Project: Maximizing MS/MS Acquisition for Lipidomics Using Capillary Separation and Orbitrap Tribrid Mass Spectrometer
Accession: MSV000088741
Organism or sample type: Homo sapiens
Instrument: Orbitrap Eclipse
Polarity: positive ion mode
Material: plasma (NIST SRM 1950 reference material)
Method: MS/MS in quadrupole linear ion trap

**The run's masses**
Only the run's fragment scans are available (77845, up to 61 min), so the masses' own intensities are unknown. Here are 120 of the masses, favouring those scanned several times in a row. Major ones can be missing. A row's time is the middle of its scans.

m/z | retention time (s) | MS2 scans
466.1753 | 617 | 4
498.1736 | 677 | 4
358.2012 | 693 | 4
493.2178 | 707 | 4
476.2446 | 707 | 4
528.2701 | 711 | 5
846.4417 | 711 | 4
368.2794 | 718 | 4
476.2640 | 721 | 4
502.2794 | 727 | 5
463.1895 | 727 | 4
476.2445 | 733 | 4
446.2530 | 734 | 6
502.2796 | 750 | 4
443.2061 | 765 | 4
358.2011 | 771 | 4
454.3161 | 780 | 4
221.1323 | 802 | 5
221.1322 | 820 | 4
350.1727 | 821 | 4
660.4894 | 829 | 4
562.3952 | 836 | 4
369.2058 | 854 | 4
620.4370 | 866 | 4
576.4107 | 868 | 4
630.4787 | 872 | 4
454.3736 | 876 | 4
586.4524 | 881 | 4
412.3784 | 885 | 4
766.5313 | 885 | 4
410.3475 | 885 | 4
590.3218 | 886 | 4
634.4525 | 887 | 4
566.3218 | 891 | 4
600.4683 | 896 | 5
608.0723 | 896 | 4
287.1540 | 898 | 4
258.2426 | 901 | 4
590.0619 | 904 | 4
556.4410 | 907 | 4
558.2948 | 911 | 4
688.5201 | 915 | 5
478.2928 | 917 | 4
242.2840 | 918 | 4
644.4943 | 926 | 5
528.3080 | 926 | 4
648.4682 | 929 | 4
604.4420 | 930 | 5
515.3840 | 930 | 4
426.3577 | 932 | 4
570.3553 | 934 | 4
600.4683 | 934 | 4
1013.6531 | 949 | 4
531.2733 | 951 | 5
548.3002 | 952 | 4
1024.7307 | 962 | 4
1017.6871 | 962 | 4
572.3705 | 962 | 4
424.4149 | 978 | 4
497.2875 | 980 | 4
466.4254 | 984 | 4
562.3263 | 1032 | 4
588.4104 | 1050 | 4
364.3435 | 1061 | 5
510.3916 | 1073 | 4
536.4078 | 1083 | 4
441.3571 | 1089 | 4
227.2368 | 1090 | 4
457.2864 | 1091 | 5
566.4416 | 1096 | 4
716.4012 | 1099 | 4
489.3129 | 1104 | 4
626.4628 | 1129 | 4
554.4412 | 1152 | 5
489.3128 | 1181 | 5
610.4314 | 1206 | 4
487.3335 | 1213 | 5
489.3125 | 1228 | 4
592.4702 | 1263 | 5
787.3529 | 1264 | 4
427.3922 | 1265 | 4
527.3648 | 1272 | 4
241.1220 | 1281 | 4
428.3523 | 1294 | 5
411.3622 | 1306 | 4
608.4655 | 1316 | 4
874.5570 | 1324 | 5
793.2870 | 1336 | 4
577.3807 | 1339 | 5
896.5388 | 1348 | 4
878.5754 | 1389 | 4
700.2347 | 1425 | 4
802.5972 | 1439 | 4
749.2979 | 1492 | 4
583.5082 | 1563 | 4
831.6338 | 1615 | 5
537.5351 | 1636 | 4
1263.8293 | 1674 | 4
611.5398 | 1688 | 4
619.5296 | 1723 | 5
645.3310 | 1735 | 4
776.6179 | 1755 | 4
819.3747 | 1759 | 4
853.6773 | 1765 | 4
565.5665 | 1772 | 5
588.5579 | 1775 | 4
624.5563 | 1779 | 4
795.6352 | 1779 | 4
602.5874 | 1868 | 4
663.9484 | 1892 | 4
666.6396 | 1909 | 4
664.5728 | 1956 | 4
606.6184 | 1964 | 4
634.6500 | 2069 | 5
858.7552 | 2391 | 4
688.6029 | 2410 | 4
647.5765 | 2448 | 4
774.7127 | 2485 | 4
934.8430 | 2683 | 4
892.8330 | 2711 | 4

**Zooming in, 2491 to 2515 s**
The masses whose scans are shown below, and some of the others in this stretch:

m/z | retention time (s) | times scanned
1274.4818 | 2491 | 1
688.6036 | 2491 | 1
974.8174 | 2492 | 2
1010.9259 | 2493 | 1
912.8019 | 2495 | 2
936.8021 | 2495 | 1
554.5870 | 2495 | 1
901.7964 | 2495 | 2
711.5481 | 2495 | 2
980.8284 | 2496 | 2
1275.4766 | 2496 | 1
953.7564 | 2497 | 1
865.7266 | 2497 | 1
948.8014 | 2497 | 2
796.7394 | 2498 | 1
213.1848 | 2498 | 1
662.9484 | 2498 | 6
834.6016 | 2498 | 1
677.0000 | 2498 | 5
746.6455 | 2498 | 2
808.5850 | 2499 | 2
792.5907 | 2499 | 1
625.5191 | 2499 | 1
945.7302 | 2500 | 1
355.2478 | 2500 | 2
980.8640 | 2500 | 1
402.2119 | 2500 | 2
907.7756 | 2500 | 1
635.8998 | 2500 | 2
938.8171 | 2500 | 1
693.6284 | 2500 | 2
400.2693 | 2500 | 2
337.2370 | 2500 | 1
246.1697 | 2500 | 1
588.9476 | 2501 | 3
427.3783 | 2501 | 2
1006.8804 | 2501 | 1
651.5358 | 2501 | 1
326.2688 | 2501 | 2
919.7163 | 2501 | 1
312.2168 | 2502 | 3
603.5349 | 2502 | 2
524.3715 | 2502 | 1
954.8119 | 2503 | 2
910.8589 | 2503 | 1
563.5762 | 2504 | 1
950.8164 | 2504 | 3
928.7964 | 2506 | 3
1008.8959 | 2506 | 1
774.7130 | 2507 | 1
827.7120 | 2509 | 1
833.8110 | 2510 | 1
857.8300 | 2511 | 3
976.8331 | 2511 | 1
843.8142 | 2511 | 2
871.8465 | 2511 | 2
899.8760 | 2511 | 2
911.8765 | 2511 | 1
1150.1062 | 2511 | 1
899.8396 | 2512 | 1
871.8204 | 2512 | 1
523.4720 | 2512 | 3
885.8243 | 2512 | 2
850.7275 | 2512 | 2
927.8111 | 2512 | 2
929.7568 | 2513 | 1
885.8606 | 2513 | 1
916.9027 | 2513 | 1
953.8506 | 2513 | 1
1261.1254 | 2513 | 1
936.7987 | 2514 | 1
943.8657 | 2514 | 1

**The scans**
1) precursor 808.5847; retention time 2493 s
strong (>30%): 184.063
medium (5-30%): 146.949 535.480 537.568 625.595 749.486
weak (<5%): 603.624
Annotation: Ion formula probably C46H83NO8P+.

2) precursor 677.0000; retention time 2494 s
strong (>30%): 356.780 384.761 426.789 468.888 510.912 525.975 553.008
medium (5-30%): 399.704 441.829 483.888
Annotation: Likely inorganic or metal-containing ion.

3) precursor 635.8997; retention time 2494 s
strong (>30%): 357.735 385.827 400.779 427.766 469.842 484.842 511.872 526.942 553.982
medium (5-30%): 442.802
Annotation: Likely inorganic or metal-containing ion.

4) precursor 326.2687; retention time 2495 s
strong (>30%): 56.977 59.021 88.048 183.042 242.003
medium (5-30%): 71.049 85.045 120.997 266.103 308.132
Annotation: No confident formula. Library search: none.

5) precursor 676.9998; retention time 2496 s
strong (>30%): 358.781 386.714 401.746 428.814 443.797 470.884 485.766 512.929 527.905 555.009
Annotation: Likely inorganic or metal-containing ion.

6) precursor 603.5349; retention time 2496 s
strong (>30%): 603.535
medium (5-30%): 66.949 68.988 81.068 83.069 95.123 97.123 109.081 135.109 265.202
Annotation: Ion formula probably C39H71O4+.

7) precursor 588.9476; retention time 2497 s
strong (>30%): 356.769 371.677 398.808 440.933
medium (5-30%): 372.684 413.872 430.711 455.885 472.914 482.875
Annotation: Likely inorganic or metal-containing ion.

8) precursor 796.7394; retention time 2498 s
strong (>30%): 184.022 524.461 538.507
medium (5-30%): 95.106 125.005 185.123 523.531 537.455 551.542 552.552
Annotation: Ion formula probably C49H98NO6+. Much of the strong signal is not assigned to this ion.

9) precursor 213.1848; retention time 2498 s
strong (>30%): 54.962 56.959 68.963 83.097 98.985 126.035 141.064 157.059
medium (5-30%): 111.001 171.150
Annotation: Ion formula probably C13H25O2+. Much of the strong signal is not assigned to this ion.

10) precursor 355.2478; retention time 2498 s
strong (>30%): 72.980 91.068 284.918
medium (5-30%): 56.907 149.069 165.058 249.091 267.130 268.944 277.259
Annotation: Likely siloxane background ion. This scan alone may not settle the call.

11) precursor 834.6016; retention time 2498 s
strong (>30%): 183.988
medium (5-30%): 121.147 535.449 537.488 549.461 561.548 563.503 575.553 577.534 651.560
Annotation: Ion formula probably C48H85NO8P+.
Peaks: m/z 537.488 C34H65O4+; m/z 549.461 C31H66O5P+; m/z 563.503 C36H67O4+; m/z 577.534 C41H69O+

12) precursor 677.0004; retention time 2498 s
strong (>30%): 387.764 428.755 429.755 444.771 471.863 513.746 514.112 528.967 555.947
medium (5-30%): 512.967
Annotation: Likely inorganic or metal-containing ion.

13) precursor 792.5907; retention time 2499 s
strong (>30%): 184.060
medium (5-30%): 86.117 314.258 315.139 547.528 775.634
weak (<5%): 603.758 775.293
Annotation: Likely the lipid PC 38:4 (C46H84NO8P, [M+H-H2O]+).
Peaks: m/z 184.060 C8H10NO4+

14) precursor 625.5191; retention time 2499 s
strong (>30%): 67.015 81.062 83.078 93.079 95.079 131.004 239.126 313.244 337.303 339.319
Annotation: Ion formula probably C39H70NaO4+. This ion alone may not settle the call.

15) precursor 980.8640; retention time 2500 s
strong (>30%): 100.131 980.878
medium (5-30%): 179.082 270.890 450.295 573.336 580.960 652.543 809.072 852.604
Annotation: Ion formula probably C63H114NO6+. Much of the strong signal is not assigned to this ion.

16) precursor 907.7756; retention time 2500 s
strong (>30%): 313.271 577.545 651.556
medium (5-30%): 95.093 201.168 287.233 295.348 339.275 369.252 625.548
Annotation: Ion formula probably C59H103O6+.

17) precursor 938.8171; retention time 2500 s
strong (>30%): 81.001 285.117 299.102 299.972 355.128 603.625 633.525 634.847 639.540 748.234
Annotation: Ion formula probably C60H108NO6+. Much of the strong signal is not assigned to this ion.

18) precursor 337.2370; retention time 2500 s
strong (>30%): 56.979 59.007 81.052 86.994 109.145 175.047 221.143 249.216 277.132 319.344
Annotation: Ion formula probably C20H33O4+. Much of the strong signal is not assigned to this ion.

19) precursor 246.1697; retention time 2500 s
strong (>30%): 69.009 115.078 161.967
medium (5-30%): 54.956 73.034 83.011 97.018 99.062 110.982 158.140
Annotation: Ion formula probably C12H24NO4+. Much of the strong signal is not assigned to this ion.

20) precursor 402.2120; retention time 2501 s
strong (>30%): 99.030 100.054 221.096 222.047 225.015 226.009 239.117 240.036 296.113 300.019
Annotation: Likely siloxane background ion. This scan alone may not settle the call.

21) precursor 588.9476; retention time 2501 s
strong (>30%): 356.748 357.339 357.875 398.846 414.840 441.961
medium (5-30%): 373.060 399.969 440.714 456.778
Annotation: Likely inorganic or metal-containing ion.

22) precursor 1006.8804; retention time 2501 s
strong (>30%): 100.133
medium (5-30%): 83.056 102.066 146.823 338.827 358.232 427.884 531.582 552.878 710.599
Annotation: Ion formula probably C65H116NO6+. Much of the strong signal is not assigned to this ion.

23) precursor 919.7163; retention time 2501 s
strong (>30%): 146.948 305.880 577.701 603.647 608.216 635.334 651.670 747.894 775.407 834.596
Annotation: Composition C57H100KO6+; not identified further. This ion alone may not settle the call.

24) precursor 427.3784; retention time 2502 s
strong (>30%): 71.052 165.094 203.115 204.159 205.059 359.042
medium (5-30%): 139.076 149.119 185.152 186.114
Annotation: Composition C26H51O4+; not identified further. This scan alone may not settle the call. Much of the strong signal is not assigned to this ion.

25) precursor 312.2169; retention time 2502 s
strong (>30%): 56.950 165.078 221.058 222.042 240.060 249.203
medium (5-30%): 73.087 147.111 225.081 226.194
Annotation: Ion formula probably C17H30NO4+. Much of the strong signal is not assigned to this ion.

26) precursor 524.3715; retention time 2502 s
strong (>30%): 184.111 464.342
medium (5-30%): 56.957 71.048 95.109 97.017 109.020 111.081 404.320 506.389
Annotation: Ion formula probably C26H55NO7P+.
Peaks: m/z 71.048 C4H7O+; m/z 111.081 C7H11O+; m/z 184.111 C13H14N+

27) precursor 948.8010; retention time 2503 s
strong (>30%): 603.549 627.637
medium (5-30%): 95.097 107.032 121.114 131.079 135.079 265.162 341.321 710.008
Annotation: Ion formula probably C61H106NO6+.

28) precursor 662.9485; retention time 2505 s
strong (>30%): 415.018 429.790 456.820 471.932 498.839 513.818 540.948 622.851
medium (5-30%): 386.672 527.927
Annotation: Likely inorganic or metal-containing ion.

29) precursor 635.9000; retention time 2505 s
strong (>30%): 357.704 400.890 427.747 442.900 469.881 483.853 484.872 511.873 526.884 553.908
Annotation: Likely inorganic or metal-containing ion.

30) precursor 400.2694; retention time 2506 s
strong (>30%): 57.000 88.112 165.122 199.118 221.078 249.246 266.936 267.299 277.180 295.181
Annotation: No confident formula. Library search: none.

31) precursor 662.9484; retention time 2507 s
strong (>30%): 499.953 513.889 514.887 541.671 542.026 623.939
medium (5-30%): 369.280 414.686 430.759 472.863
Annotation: Likely inorganic or metal-containing ion.

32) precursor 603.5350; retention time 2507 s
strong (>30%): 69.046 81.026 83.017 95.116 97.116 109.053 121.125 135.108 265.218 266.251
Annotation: Ion formula probably C39H71O4+. This scan alone may not settle the call. Much of the strong signal is not assigned to this ion.

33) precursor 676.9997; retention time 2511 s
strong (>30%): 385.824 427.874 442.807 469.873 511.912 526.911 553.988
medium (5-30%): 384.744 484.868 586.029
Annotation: Likely inorganic or metal-containing ion.

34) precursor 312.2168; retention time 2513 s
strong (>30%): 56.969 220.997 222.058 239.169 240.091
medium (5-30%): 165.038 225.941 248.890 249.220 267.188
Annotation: Ion formula probably C17H30NO4+. Much of the strong signal is not assigned to this ion.

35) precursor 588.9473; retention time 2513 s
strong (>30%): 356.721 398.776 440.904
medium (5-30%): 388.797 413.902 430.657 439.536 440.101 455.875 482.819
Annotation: Likely inorganic or metal-containing ion.

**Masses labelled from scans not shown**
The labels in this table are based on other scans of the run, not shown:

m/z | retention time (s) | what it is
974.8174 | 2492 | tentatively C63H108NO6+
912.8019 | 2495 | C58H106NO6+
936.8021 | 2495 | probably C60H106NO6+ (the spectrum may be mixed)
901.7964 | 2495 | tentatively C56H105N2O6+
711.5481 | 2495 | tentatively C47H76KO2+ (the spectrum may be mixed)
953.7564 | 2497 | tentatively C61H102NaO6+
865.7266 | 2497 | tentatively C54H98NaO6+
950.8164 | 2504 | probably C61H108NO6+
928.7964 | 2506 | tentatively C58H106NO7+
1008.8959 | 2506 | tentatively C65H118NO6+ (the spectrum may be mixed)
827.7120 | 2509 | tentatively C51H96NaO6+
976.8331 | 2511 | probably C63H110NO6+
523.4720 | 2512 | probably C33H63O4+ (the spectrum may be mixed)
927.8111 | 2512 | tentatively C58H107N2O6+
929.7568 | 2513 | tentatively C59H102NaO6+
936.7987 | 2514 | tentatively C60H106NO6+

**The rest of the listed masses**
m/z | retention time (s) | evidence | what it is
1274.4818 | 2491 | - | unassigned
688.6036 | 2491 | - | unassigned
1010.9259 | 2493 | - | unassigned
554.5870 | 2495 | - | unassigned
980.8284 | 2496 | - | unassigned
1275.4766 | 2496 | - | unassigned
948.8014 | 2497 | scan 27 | tentatively C61H106NO6+
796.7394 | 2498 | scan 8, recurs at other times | tentatively C49H98NO6+ (the spectrum may be mixed) (perhaps background, or a peak's tail)
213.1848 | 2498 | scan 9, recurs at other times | tentatively C13H25O2+ (the spectrum may be mixed) (perhaps background, or a peak's tail)
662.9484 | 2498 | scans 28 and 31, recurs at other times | probably an inorganic or metal-containing ion (perhaps background, or a peak's tail)
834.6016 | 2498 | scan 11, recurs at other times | tentatively C48H85NO8P+ (perhaps background, or a peak's tail)
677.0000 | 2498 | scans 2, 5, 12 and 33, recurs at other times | probably an inorganic or metal-containing ion (perhaps background, or a peak's tail)
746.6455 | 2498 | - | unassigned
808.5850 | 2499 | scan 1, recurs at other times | tentatively C46H83NO8P+ (perhaps background, or a peak's tail)
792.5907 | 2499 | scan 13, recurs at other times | likely PC 38:4, C46H84NO8P [M+H-H2O]+ (perhaps background, or a peak's tail)
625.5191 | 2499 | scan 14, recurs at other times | tentatively C39H70NaO4+ (perhaps background, or a peak's tail)
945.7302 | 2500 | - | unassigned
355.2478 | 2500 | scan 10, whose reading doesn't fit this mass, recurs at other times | unassigned (perhaps background, or a peak's tail)
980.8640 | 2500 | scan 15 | tentatively C63H114NO6+ (the spectrum may be mixed)
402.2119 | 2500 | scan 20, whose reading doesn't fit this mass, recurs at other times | unassigned (perhaps background, or a peak's tail)
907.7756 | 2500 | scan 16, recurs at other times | tentatively C59H103O6+ (perhaps background, or a peak's tail)
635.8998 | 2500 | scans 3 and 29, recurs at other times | probably an inorganic or metal-containing ion (perhaps background, or a peak's tail)
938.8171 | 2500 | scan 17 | tentatively C60H108NO6+ (the spectrum may be mixed)
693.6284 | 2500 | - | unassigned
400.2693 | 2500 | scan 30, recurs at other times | unassigned (perhaps background, or a peak's tail)
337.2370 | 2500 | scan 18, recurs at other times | tentatively C20H33O4+ (the spectrum may be mixed) (perhaps background, or a peak's tail)
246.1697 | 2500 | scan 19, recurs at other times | tentatively C12H24NO4+ (the spectrum may be mixed) (perhaps background, or a peak's tail)
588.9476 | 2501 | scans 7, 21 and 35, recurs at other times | probably an inorganic or metal-containing ion (perhaps background, or a peak's tail)
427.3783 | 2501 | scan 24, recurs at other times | probably C26H51O4+ (the spectrum may be mixed) (perhaps background, or a peak's tail)
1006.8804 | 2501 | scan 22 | tentatively C65H116NO6+ (the spectrum may be mixed)
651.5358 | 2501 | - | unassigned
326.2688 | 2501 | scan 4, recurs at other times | unassigned (perhaps background, or a peak's tail)
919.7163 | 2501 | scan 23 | probably C57H100KO6+
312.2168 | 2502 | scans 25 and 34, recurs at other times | tentatively C17H30NO4+ (the spectrum may be mixed) (perhaps background, or a peak's tail)
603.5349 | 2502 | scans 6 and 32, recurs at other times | tentatively C39H71O4+ (perhaps background, or a peak's tail)
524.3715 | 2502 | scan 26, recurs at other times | tentatively C26H55NO7P+ (perhaps background, or a peak's tail)
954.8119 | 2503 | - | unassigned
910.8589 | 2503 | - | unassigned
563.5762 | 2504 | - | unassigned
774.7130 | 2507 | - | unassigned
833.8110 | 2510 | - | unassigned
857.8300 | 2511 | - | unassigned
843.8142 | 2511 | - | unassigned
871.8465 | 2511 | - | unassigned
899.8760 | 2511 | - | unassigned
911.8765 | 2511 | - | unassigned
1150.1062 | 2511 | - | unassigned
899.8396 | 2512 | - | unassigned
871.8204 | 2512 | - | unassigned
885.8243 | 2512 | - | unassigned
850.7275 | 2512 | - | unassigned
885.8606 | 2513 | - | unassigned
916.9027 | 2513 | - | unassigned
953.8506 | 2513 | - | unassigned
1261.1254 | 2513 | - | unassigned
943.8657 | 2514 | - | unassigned